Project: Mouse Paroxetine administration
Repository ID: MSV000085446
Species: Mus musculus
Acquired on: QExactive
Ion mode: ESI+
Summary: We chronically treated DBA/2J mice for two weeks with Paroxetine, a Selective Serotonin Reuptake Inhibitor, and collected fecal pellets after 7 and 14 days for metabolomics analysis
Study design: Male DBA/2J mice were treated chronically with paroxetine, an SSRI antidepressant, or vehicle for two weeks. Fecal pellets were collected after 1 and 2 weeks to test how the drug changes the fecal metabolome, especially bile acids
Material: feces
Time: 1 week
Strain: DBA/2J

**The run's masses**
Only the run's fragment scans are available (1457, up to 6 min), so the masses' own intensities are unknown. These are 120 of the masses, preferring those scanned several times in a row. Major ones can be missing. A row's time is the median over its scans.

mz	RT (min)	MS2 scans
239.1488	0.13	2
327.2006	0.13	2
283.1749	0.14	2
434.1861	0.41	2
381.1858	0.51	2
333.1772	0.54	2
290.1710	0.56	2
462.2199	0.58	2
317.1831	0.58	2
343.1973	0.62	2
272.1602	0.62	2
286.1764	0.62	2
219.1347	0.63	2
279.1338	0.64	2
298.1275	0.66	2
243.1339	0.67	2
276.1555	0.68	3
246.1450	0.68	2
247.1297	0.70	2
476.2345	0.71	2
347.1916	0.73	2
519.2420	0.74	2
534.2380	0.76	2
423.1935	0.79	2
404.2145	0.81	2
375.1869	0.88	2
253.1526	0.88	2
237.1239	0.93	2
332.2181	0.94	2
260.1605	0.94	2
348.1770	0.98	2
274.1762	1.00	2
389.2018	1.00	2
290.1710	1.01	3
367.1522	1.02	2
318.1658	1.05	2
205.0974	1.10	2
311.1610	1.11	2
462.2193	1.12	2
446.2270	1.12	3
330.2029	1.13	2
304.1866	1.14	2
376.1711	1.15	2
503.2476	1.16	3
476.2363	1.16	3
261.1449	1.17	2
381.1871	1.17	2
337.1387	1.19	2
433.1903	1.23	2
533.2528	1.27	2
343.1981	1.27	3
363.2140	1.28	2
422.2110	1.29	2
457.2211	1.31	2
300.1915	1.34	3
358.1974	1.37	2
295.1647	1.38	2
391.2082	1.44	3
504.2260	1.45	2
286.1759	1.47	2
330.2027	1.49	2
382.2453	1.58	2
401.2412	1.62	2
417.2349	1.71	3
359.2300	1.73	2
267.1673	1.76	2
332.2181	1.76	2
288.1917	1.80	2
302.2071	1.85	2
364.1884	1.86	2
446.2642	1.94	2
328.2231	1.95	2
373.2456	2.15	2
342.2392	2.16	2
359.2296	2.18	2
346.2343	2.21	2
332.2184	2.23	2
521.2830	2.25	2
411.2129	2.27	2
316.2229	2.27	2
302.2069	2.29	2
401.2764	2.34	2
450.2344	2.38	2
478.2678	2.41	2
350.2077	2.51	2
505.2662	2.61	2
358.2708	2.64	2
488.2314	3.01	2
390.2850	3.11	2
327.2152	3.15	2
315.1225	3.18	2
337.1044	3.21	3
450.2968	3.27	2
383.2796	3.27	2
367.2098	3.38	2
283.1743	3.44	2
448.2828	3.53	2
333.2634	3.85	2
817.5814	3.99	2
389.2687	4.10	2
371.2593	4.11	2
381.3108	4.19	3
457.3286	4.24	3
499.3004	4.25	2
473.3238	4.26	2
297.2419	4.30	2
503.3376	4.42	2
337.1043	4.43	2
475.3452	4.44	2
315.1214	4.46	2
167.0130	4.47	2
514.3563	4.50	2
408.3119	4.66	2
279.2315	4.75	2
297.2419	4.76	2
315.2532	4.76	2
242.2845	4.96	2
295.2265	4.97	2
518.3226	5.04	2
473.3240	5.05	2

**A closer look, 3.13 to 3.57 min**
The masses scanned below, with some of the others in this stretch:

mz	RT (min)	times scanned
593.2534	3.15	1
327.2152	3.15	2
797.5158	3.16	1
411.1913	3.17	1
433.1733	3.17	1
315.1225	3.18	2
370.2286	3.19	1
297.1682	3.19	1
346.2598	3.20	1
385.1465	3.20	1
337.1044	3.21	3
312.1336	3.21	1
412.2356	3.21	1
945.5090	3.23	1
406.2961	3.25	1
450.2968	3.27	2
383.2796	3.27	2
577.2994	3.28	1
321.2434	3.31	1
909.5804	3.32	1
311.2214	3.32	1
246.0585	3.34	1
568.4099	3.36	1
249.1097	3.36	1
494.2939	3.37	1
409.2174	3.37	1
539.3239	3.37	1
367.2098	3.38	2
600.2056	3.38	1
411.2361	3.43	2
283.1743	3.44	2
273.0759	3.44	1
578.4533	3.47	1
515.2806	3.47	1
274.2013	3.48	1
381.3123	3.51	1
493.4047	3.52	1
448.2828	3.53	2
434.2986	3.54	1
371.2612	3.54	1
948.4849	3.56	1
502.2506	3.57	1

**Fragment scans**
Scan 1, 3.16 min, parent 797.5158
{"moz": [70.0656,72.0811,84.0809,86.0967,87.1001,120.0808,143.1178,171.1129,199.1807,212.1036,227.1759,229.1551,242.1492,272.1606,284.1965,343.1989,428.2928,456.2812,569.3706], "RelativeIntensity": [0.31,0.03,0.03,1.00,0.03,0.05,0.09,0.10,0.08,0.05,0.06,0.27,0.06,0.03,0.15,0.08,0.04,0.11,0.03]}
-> C38H69N8O10+; most likely C38H68N8O10 as [M+H]+. No structure assigned. A better scan would help confirm this.
Peaks:
  m/z 428.2928 C25H38N3O3+
  m/z 284.1965 C14H26N3O3+
  m/z 229.1551 C11H21N2O3+
  m/z 227.1759 C12H23N2O2+
  m/z 212.1036 C9H14N3O3+
  m/z 199.1807 C11H23N2O+
  m/z 171.1129 C8H15N2O2+
  m/z 143.1178 C7H15N2O+
  m/z 86.0967 C5H12N+
  m/z 70.0656 C4H8N+

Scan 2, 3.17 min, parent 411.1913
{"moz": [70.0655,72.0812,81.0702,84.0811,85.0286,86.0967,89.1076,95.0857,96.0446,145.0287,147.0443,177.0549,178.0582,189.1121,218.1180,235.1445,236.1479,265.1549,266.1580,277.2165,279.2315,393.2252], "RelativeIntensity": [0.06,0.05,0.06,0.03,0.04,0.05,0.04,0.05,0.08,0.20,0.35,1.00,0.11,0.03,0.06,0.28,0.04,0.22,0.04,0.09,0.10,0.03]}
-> [M+H]+ of C23H26N2O5, probably COc1cc(C=CC(=O)NCCCCNC(=O)C=Cc2ccc(O)cc2)ccc1O. Class: Cinnamic acids and derivatives.
Peaks:
  m/z 265.1549 C14H21N2O3+
  m/z 235.1445 C13H19N2O2+ (*NCCCCNC(=O)C=Cc1ccc(O)cc1)
  m/z 218.1180 C13H16NO2+ (*CCCCNC(=O)C=Cc1ccc(O)cc1)
  m/z 177.0549 C10H9O3+ feruloyl acylium
  m/z 147.0443 C9H7O2+ coumaroyl acylium
  m/z 145.0287 C9H5O2+
  m/z 96.0446 C5H6NO+
  m/z 95.0857 C7H11+
  m/z 86.0967 C5H12N+
  m/z 85.0286 C4H5O2+
  m/z 81.0702 C6H9+
  m/z 72.0812 C4H10N+
  m/z 70.0655 C4H8N+
Chance of each structure for C23H26N2O5 [M+H]+:
  0.71 COc1cc(C=CC(=O)NCCCCNC(=O)C=Cc2ccc(O)cc2)ccc1O
  0.04 Coumaroyl feruloylputrescine, COc1cc(C=CC(=O)N(CCCCN)C(=O)C=Cc2ccc(O)cc2)ccc1O
  0.25 something else

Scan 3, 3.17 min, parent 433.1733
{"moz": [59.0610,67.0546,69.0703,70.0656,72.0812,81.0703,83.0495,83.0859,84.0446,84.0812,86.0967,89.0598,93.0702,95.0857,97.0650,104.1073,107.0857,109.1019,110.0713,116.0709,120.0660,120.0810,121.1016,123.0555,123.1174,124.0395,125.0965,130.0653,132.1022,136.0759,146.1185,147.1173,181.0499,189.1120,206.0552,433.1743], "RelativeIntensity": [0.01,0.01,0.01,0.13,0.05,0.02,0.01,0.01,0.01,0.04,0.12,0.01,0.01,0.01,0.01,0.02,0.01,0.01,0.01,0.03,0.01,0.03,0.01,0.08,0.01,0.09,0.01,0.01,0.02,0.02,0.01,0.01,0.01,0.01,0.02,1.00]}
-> Comes out with scan 2, and together they fit one molecule, C23H26N2O5, as [M+H]+ there and [M+Na]+ here. [M+Na]+ of C23H26N2O5; best candidate, uncertain: COc1cc(C=CC(=O)NCCCCNC(=O)C=Cc2ccc(O)cc2)ccc1O. This ion alone may not settle the call.
Peaks:
  m/z 433.1743 precursor
  m/z 206.0552 C9H11NaO4+•
  m/z 189.1120 C9H17O4+
  m/z 181.0499 C9H9O4+
  m/z 147.1173 C11H15+
  m/z 146.1185 C7H16NO2+
  m/z 136.0759 C8H10NO+
  m/z 132.1022 C6H14NO2+
  m/z 130.0653 C9H8N+
  m/z 125.0965 C8H13O+
  m/z 124.0395 C6H6NO2+
  m/z 123.1174 C9H15+
  m/z 123.0555 C6H7N2O+
  m/z 121.1016 C9H13+
  m/z 116.0709 C5H10NO2+
  m/z 109.1019 C8H13+
  m/z 107.0857 C8H11+
  m/z 104.1073 C5H14NO+
  m/z 97.0650 C6H9O+
  m/z 95.0857 C7H11+
  m/z 93.0702 C7H9+
  m/z 86.0967 C5H12N+
  m/z 84.0812 C5H10N+
  m/z 84.0446 C4H6NO+
  m/z 83.0859 C6H11+
  m/z 83.0495 C5H7O+
  m/z 81.0703 C6H9+
  m/z 72.0812 C4H10N+
  m/z 70.0656 C4H8N+
  m/z 69.0703 C5H9+
  m/z 67.0546 C5H7+
  m/z 59.0610 C2H7N2+

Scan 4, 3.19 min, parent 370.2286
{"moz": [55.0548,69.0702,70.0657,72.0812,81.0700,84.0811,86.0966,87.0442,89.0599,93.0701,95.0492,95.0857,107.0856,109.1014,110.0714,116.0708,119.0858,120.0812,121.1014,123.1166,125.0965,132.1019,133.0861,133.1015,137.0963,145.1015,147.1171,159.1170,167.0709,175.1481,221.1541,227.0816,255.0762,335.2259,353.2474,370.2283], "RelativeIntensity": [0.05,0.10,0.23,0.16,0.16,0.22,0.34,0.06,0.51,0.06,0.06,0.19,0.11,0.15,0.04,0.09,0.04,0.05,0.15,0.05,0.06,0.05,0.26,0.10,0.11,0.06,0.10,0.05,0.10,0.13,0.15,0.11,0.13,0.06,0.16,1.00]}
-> By mass alone: 159.1170 C12H15+, 147.1171 C11H15+, 145.1015 C11H13+, 133.1015 C10H13+, 125.0965 C8H13O+, 123.1166 C9H15+, 121.1014 C9H13+, 119.0858 C9H11+, 116.0708 C5H10NO2+, 109.1014 C8H13+, 107.0856 C8H11+, 95.0857 C7H11+, 93.0701 C7H9+, 89.0599 C4H9O2+, 87.0442 C4H7O2+, 86.0966 C5H12N+, 84.0811 C5H10N+, 81.0700 C6H9+, 72.0812 C4H10N+, 70.0657 C4H8N+, 69.0702 C5H9+, 55.0548 C4H7+. Often a marker: 89.0599 (polyethylene glycol unit), 86.0966 (leucine or isoleucine immonium), 84.0811 (lysine or pipecolate immonium); isomers are possible.

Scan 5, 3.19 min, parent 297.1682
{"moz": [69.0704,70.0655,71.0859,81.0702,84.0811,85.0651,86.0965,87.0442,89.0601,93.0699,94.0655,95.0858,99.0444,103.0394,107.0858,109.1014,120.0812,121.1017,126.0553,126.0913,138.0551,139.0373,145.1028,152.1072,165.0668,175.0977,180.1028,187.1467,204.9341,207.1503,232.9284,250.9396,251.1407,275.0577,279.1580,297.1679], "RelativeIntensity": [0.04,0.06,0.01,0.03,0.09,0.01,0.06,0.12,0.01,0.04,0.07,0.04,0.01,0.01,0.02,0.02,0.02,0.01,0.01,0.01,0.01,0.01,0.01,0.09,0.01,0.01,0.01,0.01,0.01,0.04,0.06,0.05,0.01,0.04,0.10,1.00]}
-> Losses from the precursor: H2O to 279.1580. By mass alone: 121.1017 C9H13+, 109.1014 C8H13+, 107.0858 C8H11+, 103.0394 C4H7O3+, 99.0444 C5H7O2+, 95.0858 C7H11+, 94.0655 C6H8N+, 93.0699 C7H9+, 89.0601 C4H9O2+, 87.0442 C4H7O2+, 86.0965 C5H12N+, 84.0811 C5H10N+, 81.0702 C6H9+, 71.0859 C5H11+, 70.0655 C4H8N+, 69.0704 C5H9+. Often a marker: 86.0965 (leucine or isoleucine immonium), 84.0811 (lysine or pipecolate immonium), 70.0655 (proline immonium); isomers are possible.

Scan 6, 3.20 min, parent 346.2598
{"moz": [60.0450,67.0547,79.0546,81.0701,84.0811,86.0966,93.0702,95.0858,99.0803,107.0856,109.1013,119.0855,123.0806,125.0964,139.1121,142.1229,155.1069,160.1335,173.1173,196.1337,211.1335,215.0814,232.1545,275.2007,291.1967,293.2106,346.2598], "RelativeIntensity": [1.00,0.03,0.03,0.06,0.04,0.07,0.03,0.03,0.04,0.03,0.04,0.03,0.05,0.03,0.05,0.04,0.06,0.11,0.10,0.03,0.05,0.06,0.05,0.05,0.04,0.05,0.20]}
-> Best ion formula, uncertain: C18H36NO5+. A better scan would help confirm this.
Peaks:
  m/z 346.2598 precursor
  m/z 293.2106 C18H29O3+ loss of 2 H2O + NH3
  m/z 275.2007 C18H27O2+
  m/z 232.1545 C11H22NO4+
  m/z 173.1173 C9H17O3+
  m/z 160.1335 C8H18NO2+
  m/z 155.1069 C9H15O2+
  m/z 139.1121 C9H15O+
  m/z 123.0806 C8H11O+
  m/z 109.1013 C8H13+
  m/z 99.0803 C6H11O+
  m/z 86.0966 C5H12N+
  m/z 81.0701 C6H9+
  m/z 60.0450 C2H6NO+

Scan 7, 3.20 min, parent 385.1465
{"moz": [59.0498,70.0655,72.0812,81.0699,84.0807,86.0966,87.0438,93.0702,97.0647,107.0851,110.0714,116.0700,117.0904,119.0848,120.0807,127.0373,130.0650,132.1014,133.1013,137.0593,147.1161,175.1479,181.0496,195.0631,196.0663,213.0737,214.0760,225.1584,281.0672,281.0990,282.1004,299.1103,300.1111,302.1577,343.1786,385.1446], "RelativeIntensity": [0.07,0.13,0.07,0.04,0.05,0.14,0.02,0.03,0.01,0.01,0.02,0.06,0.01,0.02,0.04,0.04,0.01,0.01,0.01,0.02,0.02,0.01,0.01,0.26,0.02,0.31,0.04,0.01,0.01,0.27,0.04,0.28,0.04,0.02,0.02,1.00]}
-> By mass alone: 116.0700 C5H10NO2+, 93.0702 C7H9+, 87.0438 C4H7O2+, 86.0966 C5H12N+, 84.0807 C5H10N+, 81.0699 C6H9+, 72.0812 C4H10N+, 70.0655 C4H8N+, 59.0498 C3H7O+. Often a marker: 86.0966 (leucine or isoleucine immonium), 84.0807 (lysine or pipecolate immonium), 70.0655 (proline immonium); isomers are possible.

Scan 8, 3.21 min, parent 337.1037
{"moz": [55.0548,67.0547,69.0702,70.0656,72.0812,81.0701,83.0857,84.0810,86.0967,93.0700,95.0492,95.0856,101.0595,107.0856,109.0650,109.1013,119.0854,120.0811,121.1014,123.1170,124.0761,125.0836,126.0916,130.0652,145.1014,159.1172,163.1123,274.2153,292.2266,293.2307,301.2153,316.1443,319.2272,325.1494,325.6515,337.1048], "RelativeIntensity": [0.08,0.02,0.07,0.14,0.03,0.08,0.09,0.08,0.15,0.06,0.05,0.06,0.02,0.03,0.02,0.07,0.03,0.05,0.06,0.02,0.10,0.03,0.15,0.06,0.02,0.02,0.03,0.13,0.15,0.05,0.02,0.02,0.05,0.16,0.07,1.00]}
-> By mass alone: 163.1123 C11H15O+, 159.1172 C12H15+, 145.1014 C11H13+, 130.0652 C9H8N+, 124.0761 C7H10NO+, 123.1170 C9H15+, 121.1014 C9H13+, 119.0854 C9H11+, 109.1013 C8H13+, 107.0856 C8H11+, 95.0856 C7H11+, 93.0700 C7H9+, 86.0967 C5H12N+, 84.0810 C5H10N+, 83.0857 C6H11+, 81.0701 C6H9+, 72.0812 C4H10N+, 70.0656 C4H8N+, 69.0702 C5H9+, 67.0547 C5H7+, 55.0548 C4H7+. Often a marker: 130.0652 (indole methylene), 86.0967 (leucine or isoleucine immonium), 84.0810 (lysine or pipecolate immonium); isomers are possible.

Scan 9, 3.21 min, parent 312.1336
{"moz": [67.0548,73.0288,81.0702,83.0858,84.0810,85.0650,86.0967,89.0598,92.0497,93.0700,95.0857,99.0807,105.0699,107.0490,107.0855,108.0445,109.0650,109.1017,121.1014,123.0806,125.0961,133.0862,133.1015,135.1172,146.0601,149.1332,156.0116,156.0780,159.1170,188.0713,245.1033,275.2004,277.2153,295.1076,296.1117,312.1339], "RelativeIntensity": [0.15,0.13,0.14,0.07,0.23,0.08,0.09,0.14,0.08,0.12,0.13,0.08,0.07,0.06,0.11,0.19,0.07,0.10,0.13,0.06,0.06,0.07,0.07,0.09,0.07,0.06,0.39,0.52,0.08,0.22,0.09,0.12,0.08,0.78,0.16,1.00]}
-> C17H18N3O3+; most likely C17H17N3O3 as [M+H]+. No structure assigned. A better scan would help confirm this.
Peaks:
  m/z 312.1339 precursor
  m/z 295.1076 C17H15N2O3+ loss of NH3
  m/z 188.0713 C11H10NO2+
  m/z 159.1170 C12H15+
  m/z 146.0601 C9H8NO+
  m/z 133.1015 C10H13+
  m/z 125.0961 C8H13O+
  m/z 123.0806 C8H11O+
  m/z 121.1014 C9H13+
  m/z 109.1017 C8H13+
  m/z 109.0650 C7H9O+
  m/z 108.0445 C6H6NO+
  m/z 107.0855 C8H11+
  m/z 107.0490 C7H7O+
  m/z 105.0699 C8H9+
  m/z 99.0807 C6H11O+
  m/z 95.0857 C7H11+
  m/z 93.0700 C7H9+
  m/z 92.0497 C6H6N+
  m/z 86.0967 C5H12N+
  m/z 85.0650 C5H9O+
  m/z 84.0810 C5H10N+
  m/z 83.0858 C6H11+
  m/z 81.0702 C6H9+
  m/z 73.0288 C3H5O2+
  m/z 67.0548 C5H7+

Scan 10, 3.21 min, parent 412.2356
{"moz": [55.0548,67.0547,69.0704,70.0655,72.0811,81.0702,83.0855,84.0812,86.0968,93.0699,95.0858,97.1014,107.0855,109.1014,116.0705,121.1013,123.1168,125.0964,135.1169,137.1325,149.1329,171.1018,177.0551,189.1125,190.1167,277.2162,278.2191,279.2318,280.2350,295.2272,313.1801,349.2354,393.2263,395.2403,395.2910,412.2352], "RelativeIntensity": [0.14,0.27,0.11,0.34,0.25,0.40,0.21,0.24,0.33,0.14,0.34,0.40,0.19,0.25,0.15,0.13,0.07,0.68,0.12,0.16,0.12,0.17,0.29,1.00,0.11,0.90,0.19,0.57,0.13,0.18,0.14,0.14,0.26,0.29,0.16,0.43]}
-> Best ion formula, uncertain: C18H38NO7S+. A better scan would help confirm this.
Peaks:
  m/z 412.2352 precursor
  m/z 189.1125 C9H17O4+
  m/z 177.0551 C10H9O3+
  m/z 171.1018 C9H15O3+
  m/z 149.1329 C11H17+
  m/z 137.1325 C10H17+
  m/z 135.1169 C10H15+
  m/z 125.0964 C8H13O+
  m/z 123.1168 C9H15+
  m/z 121.1013 C9H13+
  m/z 109.1014 C8H13+
  m/z 107.0855 C8H11+
  m/z 97.1014 C7H13+
  m/z 95.0858 C7H11+
  m/z 93.0699 C7H9+
  m/z 83.0855 C6H11+
  m/z 81.0702 C6H9+
  m/z 69.0704 C5H9+
  m/z 67.0547 C5H7+
  m/z 55.0548 C4H7+

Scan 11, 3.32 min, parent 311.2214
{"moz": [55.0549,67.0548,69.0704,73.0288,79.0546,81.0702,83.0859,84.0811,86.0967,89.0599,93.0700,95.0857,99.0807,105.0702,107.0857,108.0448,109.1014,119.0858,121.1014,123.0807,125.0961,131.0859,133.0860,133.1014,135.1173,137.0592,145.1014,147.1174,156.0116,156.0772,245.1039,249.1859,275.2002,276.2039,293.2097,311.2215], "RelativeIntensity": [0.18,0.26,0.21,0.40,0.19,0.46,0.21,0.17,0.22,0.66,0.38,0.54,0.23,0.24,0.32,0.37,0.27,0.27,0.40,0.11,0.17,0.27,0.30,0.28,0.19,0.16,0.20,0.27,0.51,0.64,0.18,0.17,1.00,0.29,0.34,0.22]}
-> Losses from the precursor: 2 H2O to 275.2002. By mass alone: 147.1174 C11H15+, 135.1173 C10H15+, 133.1014 C10H13+, 121.1014 C9H13+, 119.0858 C9H11+, 109.1014 C8H13+, 108.0448 C6H6NO+, 107.0857 C8H11+, 105.0702 C8H9+, 95.0857 C7H11+, 93.0700 C7H9+, 89.0599 C4H9O2+, 86.0967 C5H12N+, 84.0811 C5H10N+, 83.0859 C6H11+, 81.0702 C6H9+, 79.0546 C6H7+, 73.0288 C3H5O2+, 69.0704 C5H9+, 67.0548 C5H7+, 55.0549 C4H7+. Often a marker: 89.0599 (polyethylene glycol unit), 86.0967 (leucine or isoleucine immonium), 84.0811 (lysine or pipecolate immonium); isomers are possible.

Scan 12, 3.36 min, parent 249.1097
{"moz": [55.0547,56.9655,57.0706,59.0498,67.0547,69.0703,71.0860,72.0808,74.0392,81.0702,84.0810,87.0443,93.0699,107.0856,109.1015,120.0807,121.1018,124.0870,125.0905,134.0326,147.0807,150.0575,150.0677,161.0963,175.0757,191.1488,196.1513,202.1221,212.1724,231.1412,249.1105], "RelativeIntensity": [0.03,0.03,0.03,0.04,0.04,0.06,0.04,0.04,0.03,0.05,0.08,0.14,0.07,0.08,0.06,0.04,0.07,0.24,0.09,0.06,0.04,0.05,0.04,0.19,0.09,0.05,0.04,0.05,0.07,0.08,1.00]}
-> By mass alone: 121.1018 C9H13+, 109.1015 C8H13+, 107.0856 C8H11+, 93.0699 C7H9+, 87.0443 C4H7O2+, 84.0810 C5H10N+, 81.0702 C6H9+, 72.0808 C4H10N+, 71.0860 C5H11+, 69.0703 C5H9+, 67.0547 C5H7+, 59.0498 C3H7O+, 57.0706 C4H9+, 55.0547 C4H7+. Often a marker: 84.0810 (lysine or pipecolate immonium); isomers are possible.

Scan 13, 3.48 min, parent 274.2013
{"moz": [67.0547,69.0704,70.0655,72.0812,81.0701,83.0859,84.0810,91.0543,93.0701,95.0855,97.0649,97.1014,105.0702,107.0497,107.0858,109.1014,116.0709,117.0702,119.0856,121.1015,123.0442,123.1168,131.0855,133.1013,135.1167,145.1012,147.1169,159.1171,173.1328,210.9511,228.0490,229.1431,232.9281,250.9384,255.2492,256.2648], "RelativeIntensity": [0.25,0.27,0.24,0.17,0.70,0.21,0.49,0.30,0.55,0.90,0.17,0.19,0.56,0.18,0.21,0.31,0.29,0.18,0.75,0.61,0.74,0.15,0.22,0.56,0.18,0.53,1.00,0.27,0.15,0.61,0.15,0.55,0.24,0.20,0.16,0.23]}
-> Best ion formula, uncertain: C14H28NO4+.
Peaks:
  m/z 229.1431 C12H21O4+ loss of C2H7N
  m/z 173.1328 C13H17+
  m/z 159.1171 C12H15+
  m/z 147.1169 C11H15+
  m/z 145.1012 C11H13+
  m/z 135.1167 C10H15+
  m/z 133.1013 C10H13+
  m/z 131.0855 C10H11+
  m/z 123.1168 C9H15+
  m/z 123.0442 C7H7O2+
  m/z 121.1015 C9H13+
  m/z 119.0856 C9H11+
  m/z 117.0702 C9H9+
  m/z 109.1014 C8H13+
  m/z 107.0858 C8H11+
  m/z 107.0497 C7H7O+
  m/z 105.0702 C8H9+
  m/z 97.1014 C7H13+
  m/z 97.0649 C6H9O+
  m/z 95.0855 C7H11+
  m/z 93.0701 C7H9+
  m/z 91.0543 C7H7+
  m/z 83.0859 C6H11+
  m/z 81.0701 C6H9+
  m/z 69.0704 C5H9+
  m/z 67.0547 C5H7+

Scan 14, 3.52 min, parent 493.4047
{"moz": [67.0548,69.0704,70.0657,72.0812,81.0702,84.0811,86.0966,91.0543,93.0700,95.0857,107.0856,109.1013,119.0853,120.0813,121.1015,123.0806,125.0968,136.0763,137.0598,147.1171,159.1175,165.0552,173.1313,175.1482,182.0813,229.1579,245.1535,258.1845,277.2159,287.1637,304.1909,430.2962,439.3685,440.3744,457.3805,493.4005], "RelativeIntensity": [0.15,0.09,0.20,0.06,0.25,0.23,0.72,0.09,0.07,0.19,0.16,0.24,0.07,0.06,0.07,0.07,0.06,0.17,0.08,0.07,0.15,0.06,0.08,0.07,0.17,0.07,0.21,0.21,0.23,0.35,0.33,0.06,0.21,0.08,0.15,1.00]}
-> By mass alone: 159.1175 C12H15+, 147.1171 C11H15+, 136.0763 C8H10NO+, 125.0968 C8H13O+, 121.1015 C9H13+, 119.0853 C9H11+, 109.1013 C8H13+, 107.0856 C8H11+, 95.0857 C7H11+, 93.0700 C7H9+, 91.0543 C7H7+, 86.0966 C5H12N+, 84.0811 C5H10N+, 81.0702 C6H9+, 72.0812 C4H10N+, 70.0657 C4H8N+, 69.0704 C5H9+, 67.0548 C5H7+. Often a marker: 136.0763 (tyrosine immonium), 86.0966 (leucine or isoleucine immonium), 84.0811 (lysine or pipecolate immonium); isomers are possible.

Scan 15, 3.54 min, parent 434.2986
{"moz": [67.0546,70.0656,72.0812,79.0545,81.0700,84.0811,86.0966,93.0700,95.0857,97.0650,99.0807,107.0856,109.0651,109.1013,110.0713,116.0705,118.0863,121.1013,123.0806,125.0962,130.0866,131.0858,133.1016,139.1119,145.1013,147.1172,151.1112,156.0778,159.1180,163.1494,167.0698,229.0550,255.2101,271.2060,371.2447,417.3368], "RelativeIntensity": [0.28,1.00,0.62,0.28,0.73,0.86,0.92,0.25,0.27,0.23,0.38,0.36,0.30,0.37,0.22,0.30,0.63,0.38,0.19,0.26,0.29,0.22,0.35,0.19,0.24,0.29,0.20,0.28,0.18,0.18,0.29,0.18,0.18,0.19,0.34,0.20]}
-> By mass alone: 163.1494 C12H19+, 159.1180 C12H15+, 147.1172 C11H15+, 145.1013 C11H13+, 133.1016 C10H13+, 131.0858 C10H11+, 130.0866 C6H12NO2+, 121.1013 C9H13+, 118.0863 C5H12NO2+, 116.0705 C5H10NO2+, 109.1013 C8H13+, 107.0856 C8H11+, 95.0857 C7H11+, 93.0700 C7H9+, 86.0966 C5H12N+, 84.0811 C5H10N+, 81.0700 C6H9+, 79.0545 C6H7+, 72.0812 C4H10N+, 70.0656 C4H8N+, 67.0546 C5H7+. Often a marker: 86.0966 (leucine or isoleucine immonium), 84.0811 (lysine or pipecolate immonium), 70.0656 (proline immonium); isomers are possible.

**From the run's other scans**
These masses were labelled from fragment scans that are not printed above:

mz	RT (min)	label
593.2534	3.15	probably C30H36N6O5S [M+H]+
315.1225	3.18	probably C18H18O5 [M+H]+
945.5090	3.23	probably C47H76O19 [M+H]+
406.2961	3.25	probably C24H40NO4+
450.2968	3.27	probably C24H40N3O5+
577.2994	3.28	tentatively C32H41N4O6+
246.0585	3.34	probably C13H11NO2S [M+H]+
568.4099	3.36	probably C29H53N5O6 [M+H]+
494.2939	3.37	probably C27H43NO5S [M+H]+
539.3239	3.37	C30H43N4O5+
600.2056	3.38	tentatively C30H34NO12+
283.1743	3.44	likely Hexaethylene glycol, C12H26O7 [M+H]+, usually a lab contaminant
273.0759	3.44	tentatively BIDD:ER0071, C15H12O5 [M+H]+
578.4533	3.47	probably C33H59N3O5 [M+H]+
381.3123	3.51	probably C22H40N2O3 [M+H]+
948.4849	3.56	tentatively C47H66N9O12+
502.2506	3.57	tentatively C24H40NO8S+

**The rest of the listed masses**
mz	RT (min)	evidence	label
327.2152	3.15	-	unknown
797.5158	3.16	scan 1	probably C38H68N8O10 [M+H]+
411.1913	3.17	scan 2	likely COc1cc(C=CC(=O)NCCCCNC(=O)C=Cc2ccc(O)cc2)ccc1O, C23H26N2O5 [M+H]+
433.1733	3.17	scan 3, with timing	probably [M+Na]+ of the molecule that gives 411.1913 (C23H26N2O5)
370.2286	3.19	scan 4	unknown
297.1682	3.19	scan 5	unknown
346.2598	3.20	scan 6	tentatively C18H36NO5+
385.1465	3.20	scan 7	unknown
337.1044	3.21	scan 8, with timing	probably [M+Na]+ of the molecule that gives 315.1225 (C18H18O5)
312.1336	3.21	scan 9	probably C17H17N3O3 [M+H]+
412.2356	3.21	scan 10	tentatively C18H38NO7S+
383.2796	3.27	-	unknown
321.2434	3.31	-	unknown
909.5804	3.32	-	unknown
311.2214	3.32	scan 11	unknown
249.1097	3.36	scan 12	unknown
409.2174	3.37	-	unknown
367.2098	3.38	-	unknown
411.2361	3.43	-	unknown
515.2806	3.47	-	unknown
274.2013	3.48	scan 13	tentatively C14H28NO4+
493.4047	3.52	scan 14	unknown
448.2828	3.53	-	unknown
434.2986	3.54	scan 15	unknown
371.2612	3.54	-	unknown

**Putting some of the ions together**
- At 3.17 min, 2 masses probably come from one molecule, likely COc1cc(C=CC(=O)NCCCCNC(=O)C=Cc2ccc(O)cc2)ccc1O (C23H26N2O5): 411.1913 [M+H]+ and 433.1733 [M+Na]+.
- At 3.18 min, 2 masses probably come from one molecule, C18H18O5: 315.1225 [M+H]+ and 337.1044 [M+Na]+.